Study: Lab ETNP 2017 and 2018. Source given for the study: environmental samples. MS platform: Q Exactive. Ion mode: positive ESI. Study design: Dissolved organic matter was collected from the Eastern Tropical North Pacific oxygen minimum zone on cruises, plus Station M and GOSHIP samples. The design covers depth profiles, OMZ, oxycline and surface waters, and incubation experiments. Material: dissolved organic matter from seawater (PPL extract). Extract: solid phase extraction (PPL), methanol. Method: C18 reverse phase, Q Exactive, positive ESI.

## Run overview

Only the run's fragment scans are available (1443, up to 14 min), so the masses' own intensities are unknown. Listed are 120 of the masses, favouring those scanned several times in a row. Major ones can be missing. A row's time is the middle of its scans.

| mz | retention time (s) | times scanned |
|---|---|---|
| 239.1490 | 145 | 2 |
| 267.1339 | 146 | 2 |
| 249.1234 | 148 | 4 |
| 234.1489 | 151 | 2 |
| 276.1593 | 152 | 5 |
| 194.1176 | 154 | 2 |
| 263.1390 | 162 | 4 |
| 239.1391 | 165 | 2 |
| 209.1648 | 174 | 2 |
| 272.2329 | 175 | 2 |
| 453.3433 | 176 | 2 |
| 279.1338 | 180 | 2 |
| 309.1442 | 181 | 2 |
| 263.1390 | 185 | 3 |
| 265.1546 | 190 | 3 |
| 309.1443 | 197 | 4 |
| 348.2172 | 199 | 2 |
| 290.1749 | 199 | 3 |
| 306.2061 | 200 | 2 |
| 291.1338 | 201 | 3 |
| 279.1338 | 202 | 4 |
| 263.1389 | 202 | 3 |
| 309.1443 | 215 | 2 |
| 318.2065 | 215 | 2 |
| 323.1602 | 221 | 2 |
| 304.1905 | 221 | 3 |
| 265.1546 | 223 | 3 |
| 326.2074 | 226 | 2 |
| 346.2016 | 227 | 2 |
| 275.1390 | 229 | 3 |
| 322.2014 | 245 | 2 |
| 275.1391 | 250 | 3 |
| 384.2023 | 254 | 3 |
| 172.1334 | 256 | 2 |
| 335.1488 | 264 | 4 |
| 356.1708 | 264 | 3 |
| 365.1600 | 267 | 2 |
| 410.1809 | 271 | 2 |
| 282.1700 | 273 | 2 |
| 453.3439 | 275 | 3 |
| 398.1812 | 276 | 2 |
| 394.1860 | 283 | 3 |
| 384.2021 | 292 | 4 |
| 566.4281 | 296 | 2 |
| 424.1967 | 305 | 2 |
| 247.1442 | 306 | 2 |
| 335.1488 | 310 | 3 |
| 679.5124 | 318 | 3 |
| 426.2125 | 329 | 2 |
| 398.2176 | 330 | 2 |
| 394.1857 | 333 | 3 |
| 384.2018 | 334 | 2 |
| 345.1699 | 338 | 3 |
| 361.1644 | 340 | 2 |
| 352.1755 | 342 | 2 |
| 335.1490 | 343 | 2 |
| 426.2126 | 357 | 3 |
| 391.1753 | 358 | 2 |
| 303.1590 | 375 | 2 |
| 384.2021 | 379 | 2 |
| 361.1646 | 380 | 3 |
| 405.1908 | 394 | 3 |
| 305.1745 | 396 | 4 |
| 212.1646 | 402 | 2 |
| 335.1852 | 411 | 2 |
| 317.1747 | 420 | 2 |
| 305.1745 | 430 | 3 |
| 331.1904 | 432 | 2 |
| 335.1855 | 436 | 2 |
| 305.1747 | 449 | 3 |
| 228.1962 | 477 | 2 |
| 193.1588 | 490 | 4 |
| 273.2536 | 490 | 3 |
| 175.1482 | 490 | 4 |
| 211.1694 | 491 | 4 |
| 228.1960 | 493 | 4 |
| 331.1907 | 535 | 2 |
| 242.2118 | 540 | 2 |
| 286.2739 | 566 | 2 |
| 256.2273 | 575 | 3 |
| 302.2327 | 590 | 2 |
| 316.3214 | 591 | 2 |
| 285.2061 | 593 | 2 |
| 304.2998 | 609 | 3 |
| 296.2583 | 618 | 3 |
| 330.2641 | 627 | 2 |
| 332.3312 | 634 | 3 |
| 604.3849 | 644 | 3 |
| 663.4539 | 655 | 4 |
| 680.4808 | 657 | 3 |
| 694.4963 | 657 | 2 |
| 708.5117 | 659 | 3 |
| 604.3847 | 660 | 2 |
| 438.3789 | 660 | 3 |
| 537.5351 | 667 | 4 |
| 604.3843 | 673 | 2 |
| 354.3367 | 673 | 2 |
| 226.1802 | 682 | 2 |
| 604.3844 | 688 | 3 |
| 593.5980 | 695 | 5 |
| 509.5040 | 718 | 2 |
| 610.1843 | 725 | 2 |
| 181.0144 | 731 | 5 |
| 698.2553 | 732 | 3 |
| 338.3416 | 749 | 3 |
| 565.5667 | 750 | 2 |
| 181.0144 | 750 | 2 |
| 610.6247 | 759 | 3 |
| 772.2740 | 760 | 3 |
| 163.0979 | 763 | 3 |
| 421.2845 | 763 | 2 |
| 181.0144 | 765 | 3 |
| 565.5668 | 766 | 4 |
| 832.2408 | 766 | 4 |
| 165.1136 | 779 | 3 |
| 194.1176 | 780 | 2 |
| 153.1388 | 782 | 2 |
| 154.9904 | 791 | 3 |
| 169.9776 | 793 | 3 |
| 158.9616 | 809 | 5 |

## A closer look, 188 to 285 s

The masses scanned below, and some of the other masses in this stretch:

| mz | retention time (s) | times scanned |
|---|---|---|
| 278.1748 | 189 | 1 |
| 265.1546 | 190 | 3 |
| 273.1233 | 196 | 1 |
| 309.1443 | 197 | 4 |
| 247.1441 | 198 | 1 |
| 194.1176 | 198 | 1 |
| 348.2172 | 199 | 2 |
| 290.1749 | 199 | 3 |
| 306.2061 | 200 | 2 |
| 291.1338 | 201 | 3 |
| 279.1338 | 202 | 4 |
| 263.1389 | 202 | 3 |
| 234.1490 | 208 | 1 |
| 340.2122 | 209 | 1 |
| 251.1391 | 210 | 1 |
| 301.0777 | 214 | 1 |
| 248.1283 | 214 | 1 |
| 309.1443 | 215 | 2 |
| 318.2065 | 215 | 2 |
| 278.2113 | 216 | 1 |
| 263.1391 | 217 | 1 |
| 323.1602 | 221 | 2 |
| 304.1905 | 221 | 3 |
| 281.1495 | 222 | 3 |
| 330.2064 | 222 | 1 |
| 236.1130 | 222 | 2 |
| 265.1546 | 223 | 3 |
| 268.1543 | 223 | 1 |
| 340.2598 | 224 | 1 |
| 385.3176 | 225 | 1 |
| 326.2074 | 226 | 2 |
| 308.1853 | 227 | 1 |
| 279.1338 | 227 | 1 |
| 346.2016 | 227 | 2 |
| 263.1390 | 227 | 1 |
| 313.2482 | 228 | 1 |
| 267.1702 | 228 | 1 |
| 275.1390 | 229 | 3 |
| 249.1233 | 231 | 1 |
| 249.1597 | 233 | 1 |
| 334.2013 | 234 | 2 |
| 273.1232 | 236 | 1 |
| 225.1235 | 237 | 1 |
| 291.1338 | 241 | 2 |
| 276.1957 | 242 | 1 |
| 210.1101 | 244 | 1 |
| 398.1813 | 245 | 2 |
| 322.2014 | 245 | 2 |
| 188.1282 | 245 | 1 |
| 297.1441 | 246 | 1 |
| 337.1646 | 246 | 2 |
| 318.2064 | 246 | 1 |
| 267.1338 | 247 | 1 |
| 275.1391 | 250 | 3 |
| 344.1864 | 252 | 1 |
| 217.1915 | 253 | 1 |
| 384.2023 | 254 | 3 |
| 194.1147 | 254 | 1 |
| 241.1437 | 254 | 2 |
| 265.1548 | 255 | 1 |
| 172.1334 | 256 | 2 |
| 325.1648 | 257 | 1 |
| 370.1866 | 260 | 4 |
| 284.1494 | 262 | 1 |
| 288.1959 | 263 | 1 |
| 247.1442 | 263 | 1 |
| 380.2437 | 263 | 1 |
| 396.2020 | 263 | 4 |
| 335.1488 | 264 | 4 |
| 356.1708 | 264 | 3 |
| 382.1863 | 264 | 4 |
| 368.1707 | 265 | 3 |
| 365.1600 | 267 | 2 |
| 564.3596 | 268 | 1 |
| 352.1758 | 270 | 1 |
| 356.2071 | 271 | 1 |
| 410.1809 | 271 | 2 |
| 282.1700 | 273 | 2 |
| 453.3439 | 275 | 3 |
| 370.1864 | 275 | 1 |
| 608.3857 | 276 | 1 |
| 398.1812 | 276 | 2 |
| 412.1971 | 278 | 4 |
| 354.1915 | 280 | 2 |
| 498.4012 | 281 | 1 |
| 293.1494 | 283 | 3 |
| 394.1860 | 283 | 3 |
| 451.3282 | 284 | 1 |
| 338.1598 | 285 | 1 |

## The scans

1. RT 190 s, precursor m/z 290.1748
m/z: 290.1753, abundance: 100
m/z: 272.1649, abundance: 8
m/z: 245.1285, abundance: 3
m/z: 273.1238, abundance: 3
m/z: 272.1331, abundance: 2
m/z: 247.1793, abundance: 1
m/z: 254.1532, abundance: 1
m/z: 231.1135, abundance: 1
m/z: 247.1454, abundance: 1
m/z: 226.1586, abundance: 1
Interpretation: Ion formula C17H24NO3+; adduct and structure open. Estimated probability 0.96.
Fragment ions:
226.1586: C16H20N+
254.1532: C17H20NO+
272.1649: C17H22NO2+
290.1753: C17H24NO3+ precursor

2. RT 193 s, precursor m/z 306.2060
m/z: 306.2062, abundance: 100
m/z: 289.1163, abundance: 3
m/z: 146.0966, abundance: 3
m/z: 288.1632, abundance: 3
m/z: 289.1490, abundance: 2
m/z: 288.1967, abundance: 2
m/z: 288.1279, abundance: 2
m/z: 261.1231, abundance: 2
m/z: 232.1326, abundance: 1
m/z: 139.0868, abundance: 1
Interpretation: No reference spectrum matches. No confident formula. Small ions: 146.0966 C10H12N+.

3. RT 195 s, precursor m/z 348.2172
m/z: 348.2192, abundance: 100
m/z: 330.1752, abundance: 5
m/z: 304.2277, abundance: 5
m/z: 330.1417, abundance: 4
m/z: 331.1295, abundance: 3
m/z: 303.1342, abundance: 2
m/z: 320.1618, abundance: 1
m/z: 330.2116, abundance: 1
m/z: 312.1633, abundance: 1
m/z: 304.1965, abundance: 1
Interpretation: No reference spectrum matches. No confident formula. Losses from the precursor: CO2 to 304.2277.

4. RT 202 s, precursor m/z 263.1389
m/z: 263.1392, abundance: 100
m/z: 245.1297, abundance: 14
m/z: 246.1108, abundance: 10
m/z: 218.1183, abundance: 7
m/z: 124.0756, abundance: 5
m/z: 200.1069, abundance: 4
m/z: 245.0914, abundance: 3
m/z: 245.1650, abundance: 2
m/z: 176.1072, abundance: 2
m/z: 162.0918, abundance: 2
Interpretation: Ion formula C14H19N2O3+; adduct and structure open. Estimated probability 0.99.
Fragment ions:
124.0756: C7H10NO+
162.0918: C10H12NO+
176.1072: C11H14NO+
200.1069: C13H14NO+
218.1183: C13H16NO2+
263.1392: C14H19N2O3+ precursor

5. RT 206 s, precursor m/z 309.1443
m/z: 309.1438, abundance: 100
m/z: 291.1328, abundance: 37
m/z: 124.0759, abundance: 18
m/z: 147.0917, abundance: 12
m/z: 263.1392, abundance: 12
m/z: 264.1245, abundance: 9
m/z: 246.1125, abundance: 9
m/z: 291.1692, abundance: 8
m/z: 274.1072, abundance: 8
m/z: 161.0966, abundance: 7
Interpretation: Ion formula C15H21N2O5+; adduct and structure open. Estimated probability 0.99.
Fragment ions:
124.0759: C7H10NO+
147.0917: C9H11N2+
161.0966: C11H13O+
246.1125: C14H16NO3+
263.1392: C14H19N2O3+
274.1072: C15H16NO4+
309.1438: C15H21N2O5+ precursor

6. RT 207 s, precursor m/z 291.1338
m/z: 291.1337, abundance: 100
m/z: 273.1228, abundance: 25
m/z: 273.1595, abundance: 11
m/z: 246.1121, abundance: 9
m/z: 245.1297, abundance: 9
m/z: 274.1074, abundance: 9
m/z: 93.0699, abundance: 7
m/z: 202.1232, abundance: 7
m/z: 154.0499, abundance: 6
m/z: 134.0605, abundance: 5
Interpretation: Ion formula probably C15H19N2O4+. Estimated probability 0.88.
Fragment ions:
93.0699: C7H9+
134.0605: C8H8NO+
154.0499: C7H8NO3+
202.1232: C13H16NO+
246.1121: C14H16NO3+
273.1228: C15H17N2O3+
274.1074: C15H16NO4+
291.1337: C15H19N2O4+ precursor
Possible structures for C15H18N2O4 [M+H]+ (probability):
3-[7-(2,5-dioxopyrrol-3-yl)heptyl]pyrrole-2,5-dione, O=C1C=C(CCCCCCCC2=CC(=O)NC2=O)C(=O)N1: 0.07
CCC1=C(C)C(=CC2(O)NC(=O)C(C)=C2C2CO2)NC1=O (in silico): 0.04
CC1=C(CCCCCC2=C(C)C(=O)NC2=O)C(=O)NC1=O (in silico): 0.03
other: 0.86

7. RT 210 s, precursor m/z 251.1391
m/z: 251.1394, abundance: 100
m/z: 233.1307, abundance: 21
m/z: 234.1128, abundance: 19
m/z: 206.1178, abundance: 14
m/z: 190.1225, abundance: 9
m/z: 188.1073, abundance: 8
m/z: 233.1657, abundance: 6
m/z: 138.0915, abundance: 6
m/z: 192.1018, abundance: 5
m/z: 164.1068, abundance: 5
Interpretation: C13H19N2O3+; most likely C13H18N2O3 as [M+H]+. No structure assigned. Estimated probability 0.71.
Fragment ions:
138.0915: C8H12NO+
164.1068: C10H14NO+
188.1073: C12H14NO+
190.1225: C12H16NO+
192.1018: C11H14NO2+
206.1178: C12H16NO2+
234.1128: C13H16NO3+
251.1394: C13H19N2O3+ precursor

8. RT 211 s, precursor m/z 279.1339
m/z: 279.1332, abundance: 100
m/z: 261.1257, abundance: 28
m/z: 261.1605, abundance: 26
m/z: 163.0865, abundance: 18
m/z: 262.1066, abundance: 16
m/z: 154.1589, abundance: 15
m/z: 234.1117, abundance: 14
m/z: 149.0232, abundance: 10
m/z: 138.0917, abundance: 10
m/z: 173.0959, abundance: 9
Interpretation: Ion formula C14H19N2O4+; adduct and structure open. Estimated probability 0.91.
Fragment ions:
138.0917: C8H12NO+
149.0232: C8H5O3+
163.0865: C9H11N2O+
173.0959: C12H13O+
234.1117: C13H16NO3+
262.1066: C14H16NO4+
279.1332: C14H19N2O4+ precursor

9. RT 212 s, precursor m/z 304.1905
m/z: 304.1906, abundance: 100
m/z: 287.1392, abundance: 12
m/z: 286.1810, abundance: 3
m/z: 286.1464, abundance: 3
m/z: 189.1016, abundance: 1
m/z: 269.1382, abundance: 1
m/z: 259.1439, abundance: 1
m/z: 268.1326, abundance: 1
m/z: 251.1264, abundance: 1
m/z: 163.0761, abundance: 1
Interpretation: Ion formula probably C18H26NO3+. Another ion of the same compound would help confirm this.

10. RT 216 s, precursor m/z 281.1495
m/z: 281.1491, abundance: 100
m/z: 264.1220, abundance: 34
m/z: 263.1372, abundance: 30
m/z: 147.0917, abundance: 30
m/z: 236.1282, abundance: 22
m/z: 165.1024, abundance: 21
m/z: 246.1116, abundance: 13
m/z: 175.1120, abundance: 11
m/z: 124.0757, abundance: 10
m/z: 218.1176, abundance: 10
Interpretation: Ion formula probably C14H21N2O4+. Estimated probability 0.88.
Fragment ions:
124.0757: C7H10NO+
147.0917: C9H11N2+
165.1024: C9H13N2O+
175.1120: C12H15O+
218.1176: C13H16NO2+
236.1282: C13H18NO3+
246.1116: C14H16NO3+
281.1491: C14H21N2O4+ precursor

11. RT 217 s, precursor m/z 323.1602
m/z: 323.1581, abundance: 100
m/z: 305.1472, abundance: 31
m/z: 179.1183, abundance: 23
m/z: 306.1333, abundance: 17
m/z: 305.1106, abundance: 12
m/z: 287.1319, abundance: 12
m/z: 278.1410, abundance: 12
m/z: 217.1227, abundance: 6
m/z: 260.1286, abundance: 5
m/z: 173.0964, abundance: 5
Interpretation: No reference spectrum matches. No confident formula. Losses from the precursor: NH3 to 306.1333.

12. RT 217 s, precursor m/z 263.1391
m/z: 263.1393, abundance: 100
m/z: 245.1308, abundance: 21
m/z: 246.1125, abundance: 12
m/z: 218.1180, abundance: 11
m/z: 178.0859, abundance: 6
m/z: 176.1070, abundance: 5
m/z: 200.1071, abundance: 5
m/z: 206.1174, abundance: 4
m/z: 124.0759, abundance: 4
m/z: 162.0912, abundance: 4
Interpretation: Ion formula C14H19N2O3+; adduct and structure open. Estimated probability 0.99.
Fragment ions:
124.0759: C7H10NO+
162.0912: C10H12NO+
176.1070: C11H14NO+
178.0859: C10H12NO2+
200.1071: C13H14NO+
206.1174: C12H16NO2+
218.1180: C13H16NO2+
246.1125: C14H16NO3+
263.1393: C14H19N2O3+ precursor

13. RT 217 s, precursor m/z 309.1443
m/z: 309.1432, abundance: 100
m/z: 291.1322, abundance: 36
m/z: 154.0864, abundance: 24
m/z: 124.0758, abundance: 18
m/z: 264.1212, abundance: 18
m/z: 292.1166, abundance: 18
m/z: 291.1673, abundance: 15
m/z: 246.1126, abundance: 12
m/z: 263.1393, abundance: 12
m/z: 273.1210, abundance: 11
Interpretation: Ion formula C15H21N2O5+; adduct and structure open. Estimated probability 0.98.
Fragment ions:
124.0758: C7H10NO+
154.0864: C8H12NO2+
246.1126: C14H16NO3+
263.1393: C14H19N2O3+
309.1432: C15H21N2O5+ precursor

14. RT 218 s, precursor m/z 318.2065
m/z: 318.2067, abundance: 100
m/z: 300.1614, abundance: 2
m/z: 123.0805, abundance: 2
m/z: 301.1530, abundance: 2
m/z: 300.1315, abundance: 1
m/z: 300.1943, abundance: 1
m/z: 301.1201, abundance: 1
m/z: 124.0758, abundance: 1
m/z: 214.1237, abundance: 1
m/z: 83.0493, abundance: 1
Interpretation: Ion formula probably C19H28NO3+.

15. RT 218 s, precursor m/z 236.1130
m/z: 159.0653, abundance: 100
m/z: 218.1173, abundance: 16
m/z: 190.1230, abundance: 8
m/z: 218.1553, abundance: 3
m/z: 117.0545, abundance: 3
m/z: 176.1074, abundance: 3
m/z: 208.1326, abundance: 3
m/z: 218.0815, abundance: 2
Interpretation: Likely triacetin, CC(=O)OCC(COC(C)=O)OC(C)=O (C9H14O6, [M+NH4]+). Estimated probability 0.81.
Fragment ions:
159.0653: C7H11O4+
Possible structures for C9H14O6 [M+NH4]+ (probability):
triacetin, CC(=O)OCC(COC(C)=O)OC(C)=O: 0.81
1,1-diacetyloxypropan-2-yl acetate, CC(=O)OC(C)C(OC(C)=O)OC(C)=O: 0.04
other: 0.15

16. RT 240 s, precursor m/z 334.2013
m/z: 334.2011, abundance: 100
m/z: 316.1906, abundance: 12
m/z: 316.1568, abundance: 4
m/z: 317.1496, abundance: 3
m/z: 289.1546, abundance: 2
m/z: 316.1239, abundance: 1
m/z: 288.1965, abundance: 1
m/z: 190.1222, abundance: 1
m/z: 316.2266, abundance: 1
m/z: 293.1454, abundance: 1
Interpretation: C19H28NO4+; most likely C19H27NO4 as [M+H]+. No structure assigned. Estimated probability 0.83.
Fragment ions:
190.1222: C12H16NO+
288.1965: C18H26NO2+
316.1906: C19H26NO3+
334.2011: C19H28NO4+ precursor
Possible structures for C19H27NO4 [M+H]+ (probability):
Drotebanol, COc1ccc2c(c1OC)C13CCN(C)C(C2)C1(O)CCC(O)C3: 0.14
C=C1CC(O)C2C(OC(=O)C2N2CCCCC2)C2C(C)C(=O)CC12: 0.06
CC1CN2C(=O)C3CCCC4(O)C(O)CCC45C(=O)C1CC2C35C: 0.04
other: 0.76

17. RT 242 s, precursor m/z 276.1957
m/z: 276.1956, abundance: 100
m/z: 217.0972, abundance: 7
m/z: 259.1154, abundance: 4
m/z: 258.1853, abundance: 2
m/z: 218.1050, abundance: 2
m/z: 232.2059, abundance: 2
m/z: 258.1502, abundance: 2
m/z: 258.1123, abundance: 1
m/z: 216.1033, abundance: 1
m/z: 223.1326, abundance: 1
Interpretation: Ion formula probably C17H26NO2+.

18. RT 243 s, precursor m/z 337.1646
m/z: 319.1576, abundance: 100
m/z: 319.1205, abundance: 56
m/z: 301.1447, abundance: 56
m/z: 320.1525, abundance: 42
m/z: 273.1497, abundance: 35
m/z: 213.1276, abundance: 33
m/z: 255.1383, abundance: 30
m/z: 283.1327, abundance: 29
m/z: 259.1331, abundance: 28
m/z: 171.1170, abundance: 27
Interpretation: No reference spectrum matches. No confident formula. Losses from the precursor: 3 H2O to 283.1327. Small ions: 171.1170 C13H15+.

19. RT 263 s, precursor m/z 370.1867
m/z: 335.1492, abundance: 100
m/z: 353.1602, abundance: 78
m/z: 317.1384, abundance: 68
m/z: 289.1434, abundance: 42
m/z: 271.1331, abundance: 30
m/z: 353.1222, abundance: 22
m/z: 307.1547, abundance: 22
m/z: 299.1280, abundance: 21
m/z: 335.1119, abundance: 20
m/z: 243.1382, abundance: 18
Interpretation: C18H28NO7+; most likely C18H24O7 as [M+NH4]+. No structure assigned. Estimated probability 0.98.
Fragment ions:
243.1382: C16H19O2+
271.1331: C17H19O3+
289.1434: C17H21O4+
299.1280: C18H19O4+
307.1547: C17H23O5+
317.1384: C18H21O5+
335.1492: C18H23O6+
353.1602: C18H25O7+

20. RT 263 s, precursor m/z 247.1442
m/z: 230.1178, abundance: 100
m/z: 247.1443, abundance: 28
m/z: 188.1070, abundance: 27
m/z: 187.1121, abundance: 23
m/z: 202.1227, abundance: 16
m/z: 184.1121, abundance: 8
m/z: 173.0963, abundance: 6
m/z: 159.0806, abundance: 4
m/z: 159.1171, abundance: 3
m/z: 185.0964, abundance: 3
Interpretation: Ion formula C14H19N2O2+; adduct and structure open. Estimated probability 0.99.
Fragment ions:
173.0963: C12H13O+
184.1121: C13H14N+
187.1121: C13H15O+
188.1070: C12H14NO+
202.1227: C13H16NO+
230.1178: C14H16NO2+
247.1443: C14H19N2O2+ precursor

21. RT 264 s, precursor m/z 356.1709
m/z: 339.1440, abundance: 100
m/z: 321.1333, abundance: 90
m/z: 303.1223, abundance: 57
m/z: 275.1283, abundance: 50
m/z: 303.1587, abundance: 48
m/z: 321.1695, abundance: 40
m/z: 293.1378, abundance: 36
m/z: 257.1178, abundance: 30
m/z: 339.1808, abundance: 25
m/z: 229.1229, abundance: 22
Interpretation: C17H26NO7+; most likely C17H22O7 as [M+NH4]+. No structure assigned. Estimated probability 0.97.
Fragment ions:
229.1229: C15H17O2+
257.1178: C16H17O3+
275.1283: C16H19O4+
293.1378: C16H21O5+
303.1223: C17H19O5+
321.1333: C17H21O6+
339.1440: C17H23O7+

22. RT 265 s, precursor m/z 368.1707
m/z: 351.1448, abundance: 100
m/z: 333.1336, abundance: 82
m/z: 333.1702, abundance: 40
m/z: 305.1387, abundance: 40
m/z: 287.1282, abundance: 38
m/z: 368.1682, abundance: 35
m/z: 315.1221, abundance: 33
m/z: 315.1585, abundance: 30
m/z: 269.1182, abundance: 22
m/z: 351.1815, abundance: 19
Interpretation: C18H26NO7+; most likely C18H22O7 as [M+NH4]+. No structure assigned. Estimated probability 0.97.
Fragment ions:
269.1182: C17H17O3+
287.1282: C17H19O4+
305.1387: C17H21O5+
315.1221: C18H19O5+
333.1336: C18H21O6+
351.1448: C18H23O7+
368.1682: C18H26NO7+ precursor

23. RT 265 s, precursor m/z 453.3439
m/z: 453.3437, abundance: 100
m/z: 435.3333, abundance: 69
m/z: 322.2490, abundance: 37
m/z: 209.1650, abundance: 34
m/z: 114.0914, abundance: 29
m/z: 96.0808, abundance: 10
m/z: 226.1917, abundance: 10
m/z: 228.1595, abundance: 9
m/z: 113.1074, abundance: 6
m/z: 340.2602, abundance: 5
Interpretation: Ion formula C24H45N4O4+; adduct and structure open. Estimated probability 0.99. Likely class: Lactams.
Fragment ions:
96.0808: C6H10N+
113.1074: C6H13N2+
114.0914: C6H12NO+
209.1650: C12H21N2O+
226.1917: C12H24N3O+
228.1595: C12H22NO3+
322.2490: C18H32N3O2+
340.2602: C18H34N3O3+
435.3333: C24H43N4O3+
453.3437: C24H45N4O4+ precursor

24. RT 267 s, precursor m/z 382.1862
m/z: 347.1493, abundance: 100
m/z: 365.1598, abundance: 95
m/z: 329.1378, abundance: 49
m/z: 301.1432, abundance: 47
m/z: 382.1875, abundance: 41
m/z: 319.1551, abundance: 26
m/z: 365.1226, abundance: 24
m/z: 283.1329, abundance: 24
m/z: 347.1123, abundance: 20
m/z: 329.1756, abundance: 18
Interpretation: Ion formula C19H28NO7+; adduct and structure open. Estimated probability 1.00.
Fragment ions:
283.1329: C18H19O3+
301.1432: C18H21O4+
319.1551: C18H23O5+
329.1378: C19H21O5+
347.1493: C19H23O6+
365.1598: C19H25O7+
382.1875: C19H28NO7+ precursor

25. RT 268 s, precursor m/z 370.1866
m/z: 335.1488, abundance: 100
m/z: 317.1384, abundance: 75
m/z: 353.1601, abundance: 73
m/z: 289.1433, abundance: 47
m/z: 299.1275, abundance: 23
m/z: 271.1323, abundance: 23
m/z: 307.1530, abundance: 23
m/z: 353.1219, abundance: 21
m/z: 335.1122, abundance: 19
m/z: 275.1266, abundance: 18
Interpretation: Ion formula C18H28NO7+; adduct and structure open. Estimated probability 1.00.
Fragment ions:
271.1323: C17H19O3+
289.1433: C17H21O4+
299.1275: C18H19O4+
307.1530: C17H23O5+
317.1384: C18H21O5+
335.1488: C18H23O6+
353.1601: C18H25O7+

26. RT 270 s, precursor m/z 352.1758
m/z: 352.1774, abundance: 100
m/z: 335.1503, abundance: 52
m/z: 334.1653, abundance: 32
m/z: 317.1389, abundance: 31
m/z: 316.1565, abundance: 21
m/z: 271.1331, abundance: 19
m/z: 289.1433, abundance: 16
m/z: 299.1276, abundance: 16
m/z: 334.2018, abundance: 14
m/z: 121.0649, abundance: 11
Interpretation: Ion formula C18H26NO6+; adduct and structure open. Estimated probability 1.00.
Fragment ions:
121.0649: C8H9O+
271.1331: C17H19O3+
289.1433: C17H21O4+
299.1276: C18H19O4+
317.1389: C18H21O5+
334.1653: C18H24NO5+
335.1503: C18H23O6+
352.1774: C18H26NO6+ precursor

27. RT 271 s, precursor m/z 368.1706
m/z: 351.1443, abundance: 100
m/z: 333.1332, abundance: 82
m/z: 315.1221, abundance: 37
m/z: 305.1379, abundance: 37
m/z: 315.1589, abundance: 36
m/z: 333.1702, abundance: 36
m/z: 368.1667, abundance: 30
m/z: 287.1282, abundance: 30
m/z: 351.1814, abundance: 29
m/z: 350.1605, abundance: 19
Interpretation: Ion formula C18H26NO7+; adduct and structure open. Estimated probability 1.00.
Fragment ions:
287.1282: C17H19O4+
305.1379: C17H21O5+
315.1221: C18H19O5+
333.1332: C18H21O6+
350.1605: C18H24NO6+
351.1443: C18H23O7+
368.1667: C18H26NO7+ precursor

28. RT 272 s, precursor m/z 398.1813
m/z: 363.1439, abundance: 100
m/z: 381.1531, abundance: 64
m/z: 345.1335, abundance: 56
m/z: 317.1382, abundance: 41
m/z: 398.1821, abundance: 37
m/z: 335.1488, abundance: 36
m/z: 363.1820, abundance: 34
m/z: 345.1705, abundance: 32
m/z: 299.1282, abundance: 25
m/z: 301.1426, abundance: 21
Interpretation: C19H28NO8+; most likely C19H24O8 as [M+NH4]+. No structure assigned. Estimated probability 0.96.
Fragment ions:
299.1282: C18H19O4+
301.1426: C18H21O4+
317.1382: C18H21O5+
335.1488: C18H23O6+
345.1335: C19H21O6+
363.1439: C19H23O7+
381.1531: C19H25O8+
398.1821: C19H28NO8+ precursor

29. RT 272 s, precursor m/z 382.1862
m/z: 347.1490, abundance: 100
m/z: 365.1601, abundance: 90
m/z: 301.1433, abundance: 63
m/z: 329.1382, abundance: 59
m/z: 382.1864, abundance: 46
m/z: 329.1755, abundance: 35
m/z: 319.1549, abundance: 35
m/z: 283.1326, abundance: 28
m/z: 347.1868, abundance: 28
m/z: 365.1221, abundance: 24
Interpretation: Ion formula C19H28NO7+; adduct and structure open. Estimated probability 1.00.
Fragment ions:
283.1326: C18H19O3+
301.1433: C18H21O4+
319.1549: C18H23O5+
329.1382: C19H21O5+
347.1490: C19H23O6+
365.1601: C19H25O7+
382.1864: C19H28NO7+ precursor

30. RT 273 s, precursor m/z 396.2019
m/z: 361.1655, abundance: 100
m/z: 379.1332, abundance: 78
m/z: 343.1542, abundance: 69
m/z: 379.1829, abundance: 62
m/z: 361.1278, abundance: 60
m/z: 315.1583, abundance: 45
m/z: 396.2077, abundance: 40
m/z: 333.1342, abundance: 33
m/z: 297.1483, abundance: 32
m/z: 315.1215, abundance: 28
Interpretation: C20H30NO7+; most likely C20H26O7 as [M+NH4]+. No structure assigned. Estimated probability 0.96.
Fragment ions:
297.1483: C19H21O3+
315.1583: C19H23O4+
333.1342: C18H21O6+
343.1542: C20H23O5+
361.1655: C20H25O6+

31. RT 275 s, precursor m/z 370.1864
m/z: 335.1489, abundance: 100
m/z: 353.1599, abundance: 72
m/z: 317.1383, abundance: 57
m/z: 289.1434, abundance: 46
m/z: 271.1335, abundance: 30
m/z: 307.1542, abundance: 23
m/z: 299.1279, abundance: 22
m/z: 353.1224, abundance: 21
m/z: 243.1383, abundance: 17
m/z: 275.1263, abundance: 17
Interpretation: C18H28NO7+; most likely C18H24O7 as [M+NH4]+. No structure assigned. Estimated probability 0.98.
Fragment ions:
243.1383: C16H19O2+
271.1335: C17H19O3+
289.1434: C17H21O4+
299.1279: C18H19O4+
307.1542: C17H23O5+
317.1383: C18H21O5+
335.1489: C18H23O6+
353.1599: C18H25O7+

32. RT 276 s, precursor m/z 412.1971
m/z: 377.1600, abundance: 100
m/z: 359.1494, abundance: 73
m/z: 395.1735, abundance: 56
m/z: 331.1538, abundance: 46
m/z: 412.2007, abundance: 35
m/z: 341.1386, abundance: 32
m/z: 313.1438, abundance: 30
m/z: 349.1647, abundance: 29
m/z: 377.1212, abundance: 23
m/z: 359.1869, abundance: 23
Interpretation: C20H30NO8+; most likely C20H26O8 as [M+NH4]+. No structure assigned. Estimated probability 0.95.
Fragment ions:
313.1438: C19H21O4+
331.1538: C19H23O5+
341.1386: C20H21O5+
349.1647: C19H25O6+
359.1494: C20H23O6+
377.1600: C20H25O7+
412.2007: C20H30NO8+ precursor

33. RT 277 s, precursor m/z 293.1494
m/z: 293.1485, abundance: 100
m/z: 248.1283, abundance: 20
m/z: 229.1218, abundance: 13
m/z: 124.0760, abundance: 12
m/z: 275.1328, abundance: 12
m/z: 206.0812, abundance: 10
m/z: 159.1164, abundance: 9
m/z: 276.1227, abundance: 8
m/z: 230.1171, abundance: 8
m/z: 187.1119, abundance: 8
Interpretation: Ion formula probably C15H21N2O4+. Estimated probability 0.55.
Fragment ions:
124.0760: C7H10NO+
159.1164: C12H15+
187.1119: C13H15O+
206.0812: C11H12NO3+
230.1171: C14H16NO2+
248.1283: C14H18NO3+
276.1227: C15H18NO4+
293.1485: C15H21N2O4+ precursor

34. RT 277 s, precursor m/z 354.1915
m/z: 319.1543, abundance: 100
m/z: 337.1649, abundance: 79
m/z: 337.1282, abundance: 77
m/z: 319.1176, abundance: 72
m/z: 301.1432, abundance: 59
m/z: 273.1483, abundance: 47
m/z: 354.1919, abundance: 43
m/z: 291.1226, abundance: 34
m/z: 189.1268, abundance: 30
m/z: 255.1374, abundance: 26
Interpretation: C18H28NO6+; most likely C18H24O6 as [M+NH4]+. No structure assigned. Estimated probability 0.94.
Fragment ions:
189.1268: C13H17O+
255.1374: C17H19O2+
273.1483: C17H21O3+
291.1226: C16H19O5+
301.1432: C18H21O4+
319.1543: C18H23O5+
337.1649: C18H25O6+
354.1919: C18H28NO6+ precursor

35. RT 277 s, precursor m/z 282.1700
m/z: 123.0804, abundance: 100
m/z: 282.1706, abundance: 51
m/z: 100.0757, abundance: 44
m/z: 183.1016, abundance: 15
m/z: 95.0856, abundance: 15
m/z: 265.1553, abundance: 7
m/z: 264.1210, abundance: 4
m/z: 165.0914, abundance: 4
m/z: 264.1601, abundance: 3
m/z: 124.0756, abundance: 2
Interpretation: Ion formula C15H24NO4+; adduct and structure open. Estimated probability 1.00.
Fragment ions:
95.0856: C7H11+
100.0757: C5H10NO+
123.0804: C8H11O+
183.1016: C10H15O3+
282.1706: C15H24NO4+ precursor

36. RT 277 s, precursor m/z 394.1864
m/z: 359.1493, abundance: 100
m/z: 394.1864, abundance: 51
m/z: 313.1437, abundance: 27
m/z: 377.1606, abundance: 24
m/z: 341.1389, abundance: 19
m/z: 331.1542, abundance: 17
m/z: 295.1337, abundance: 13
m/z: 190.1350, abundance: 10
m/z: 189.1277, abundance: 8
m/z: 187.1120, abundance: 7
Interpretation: Ion formula C20H28NO7+; adduct and structure open. Estimated probability 1.00.
Fragment ions:
187.1120: C13H15O+
189.1277: C13H17O+
190.1350: C13H18O+•
295.1337: C19H19O3+
313.1437: C19H21O4+
331.1542: C19H23O5+
341.1389: C20H21O5+
359.1493: C20H23O6+
377.1606: C20H25O7+
394.1864: C20H28NO7+ precursor

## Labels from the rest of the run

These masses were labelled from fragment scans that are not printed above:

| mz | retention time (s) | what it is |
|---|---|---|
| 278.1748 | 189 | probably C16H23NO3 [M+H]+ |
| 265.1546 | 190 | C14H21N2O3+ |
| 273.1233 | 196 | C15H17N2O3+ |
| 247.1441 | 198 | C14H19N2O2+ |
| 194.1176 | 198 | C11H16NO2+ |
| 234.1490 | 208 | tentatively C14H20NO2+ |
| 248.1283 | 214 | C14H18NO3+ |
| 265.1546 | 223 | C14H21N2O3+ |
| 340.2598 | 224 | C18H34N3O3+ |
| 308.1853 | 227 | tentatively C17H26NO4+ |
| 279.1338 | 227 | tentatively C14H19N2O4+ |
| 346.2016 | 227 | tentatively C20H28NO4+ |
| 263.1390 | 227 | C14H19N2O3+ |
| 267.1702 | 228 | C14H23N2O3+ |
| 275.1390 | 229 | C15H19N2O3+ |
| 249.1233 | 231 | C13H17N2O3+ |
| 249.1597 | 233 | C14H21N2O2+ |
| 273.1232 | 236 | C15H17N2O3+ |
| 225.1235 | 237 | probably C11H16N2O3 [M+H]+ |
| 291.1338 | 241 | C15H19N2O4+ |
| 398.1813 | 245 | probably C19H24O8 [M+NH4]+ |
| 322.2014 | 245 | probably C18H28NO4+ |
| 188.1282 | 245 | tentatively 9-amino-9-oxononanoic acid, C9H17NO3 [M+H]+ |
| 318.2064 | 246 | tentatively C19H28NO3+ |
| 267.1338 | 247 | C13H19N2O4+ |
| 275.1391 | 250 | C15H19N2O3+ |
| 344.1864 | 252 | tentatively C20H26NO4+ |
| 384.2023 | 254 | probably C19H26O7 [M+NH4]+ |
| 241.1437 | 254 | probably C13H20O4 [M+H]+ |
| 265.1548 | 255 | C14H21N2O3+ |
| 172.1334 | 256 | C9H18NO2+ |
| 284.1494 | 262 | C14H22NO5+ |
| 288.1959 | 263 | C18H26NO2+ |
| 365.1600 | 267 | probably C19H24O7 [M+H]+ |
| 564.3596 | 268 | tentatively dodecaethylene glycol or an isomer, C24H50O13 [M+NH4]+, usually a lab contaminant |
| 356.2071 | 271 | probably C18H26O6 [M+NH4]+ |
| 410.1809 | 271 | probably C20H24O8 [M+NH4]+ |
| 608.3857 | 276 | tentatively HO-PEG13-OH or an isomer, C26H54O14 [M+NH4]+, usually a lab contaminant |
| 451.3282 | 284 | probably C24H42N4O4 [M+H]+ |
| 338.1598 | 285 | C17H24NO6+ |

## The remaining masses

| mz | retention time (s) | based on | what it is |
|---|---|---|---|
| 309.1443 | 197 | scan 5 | C15H21N2O5+ |
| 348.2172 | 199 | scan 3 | not assigned |
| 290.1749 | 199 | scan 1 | C17H24NO3+ |
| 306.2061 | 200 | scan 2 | not assigned |
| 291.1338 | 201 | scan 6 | tentatively C15H19N2O4+ |
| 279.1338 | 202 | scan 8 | C14H19N2O4+ |
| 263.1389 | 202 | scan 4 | C14H19N2O3+ |
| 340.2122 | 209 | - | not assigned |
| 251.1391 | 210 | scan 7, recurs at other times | probably C13H18N2O3 [M+H]+ (perhaps background, or a peak's tail) |
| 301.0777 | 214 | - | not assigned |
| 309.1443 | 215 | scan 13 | C15H21N2O5+ |
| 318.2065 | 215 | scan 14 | tentatively C19H28NO3+ |
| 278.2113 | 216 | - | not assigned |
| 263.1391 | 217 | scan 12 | C14H19N2O3+ |
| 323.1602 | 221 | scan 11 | not assigned |
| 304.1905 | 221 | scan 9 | tentatively C18H26NO3+ |
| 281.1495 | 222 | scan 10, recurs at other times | tentatively C14H21N2O4+ (perhaps background, or a peak's tail) |
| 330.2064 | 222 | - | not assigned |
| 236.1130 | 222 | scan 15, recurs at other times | likely triacetin, C9H14O6 [M+NH4]+ (perhaps background, or a peak's tail) |
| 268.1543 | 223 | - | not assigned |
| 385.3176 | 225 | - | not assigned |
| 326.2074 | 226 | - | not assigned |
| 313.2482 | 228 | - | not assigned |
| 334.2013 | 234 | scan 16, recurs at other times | probably C19H27NO4 [M+H]+ (perhaps background, or a peak's tail) |
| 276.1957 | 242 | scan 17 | tentatively C17H26NO2+ |
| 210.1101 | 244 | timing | probably [M+Na]+ of the molecule that gives 188.1282 (tentatively 9-amino-9-oxononanoic acid) |
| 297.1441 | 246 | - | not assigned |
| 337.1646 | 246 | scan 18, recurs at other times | not assigned (perhaps background, or a peak's tail) |
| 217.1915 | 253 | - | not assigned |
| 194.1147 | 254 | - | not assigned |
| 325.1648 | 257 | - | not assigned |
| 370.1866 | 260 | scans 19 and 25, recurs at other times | probably C18H24O7 [M+NH4]+ (perhaps background, or a peak's tail) |
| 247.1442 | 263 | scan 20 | C14H19N2O2+ |
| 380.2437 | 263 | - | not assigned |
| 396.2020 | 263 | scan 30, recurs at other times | probably C20H26O7 [M+NH4]+ (perhaps background, or a peak's tail) |
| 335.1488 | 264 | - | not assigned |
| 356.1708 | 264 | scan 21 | probably C17H22O7 [M+NH4]+ |
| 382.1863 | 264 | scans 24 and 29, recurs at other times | C19H28NO7+ (perhaps background, or a peak's tail) |
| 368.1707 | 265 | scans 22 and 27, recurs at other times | probably C18H22O7 [M+NH4]+ (perhaps background, or a peak's tail) |
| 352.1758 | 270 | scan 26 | C18H26NO6+ |
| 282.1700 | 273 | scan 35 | C15H24NO4+ |
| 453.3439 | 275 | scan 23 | C24H45N4O4+ |
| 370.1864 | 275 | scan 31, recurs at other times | probably C18H24O7 [M+NH4]+ (perhaps background, or a peak's tail) |
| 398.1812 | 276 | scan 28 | probably C19H24O8 [M+NH4]+ |
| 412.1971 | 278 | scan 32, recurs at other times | probably C20H26O8 [M+NH4]+ (perhaps background, or a peak's tail) |
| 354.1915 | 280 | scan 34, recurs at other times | probably C18H24O6 [M+NH4]+ (perhaps background, or a peak's tail) |
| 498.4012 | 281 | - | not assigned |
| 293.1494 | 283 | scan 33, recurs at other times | tentatively C15H21N2O4+ (perhaps background, or a peak's tail) |
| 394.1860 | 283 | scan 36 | C20H28NO7+ |

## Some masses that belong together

- At 245 s, 2 masses probably come from one molecule, tentatively 9-amino-9-oxononanoic acid (C9H17NO3): 188.1282 [M+H]+ and 210.1101 [M+Na]+.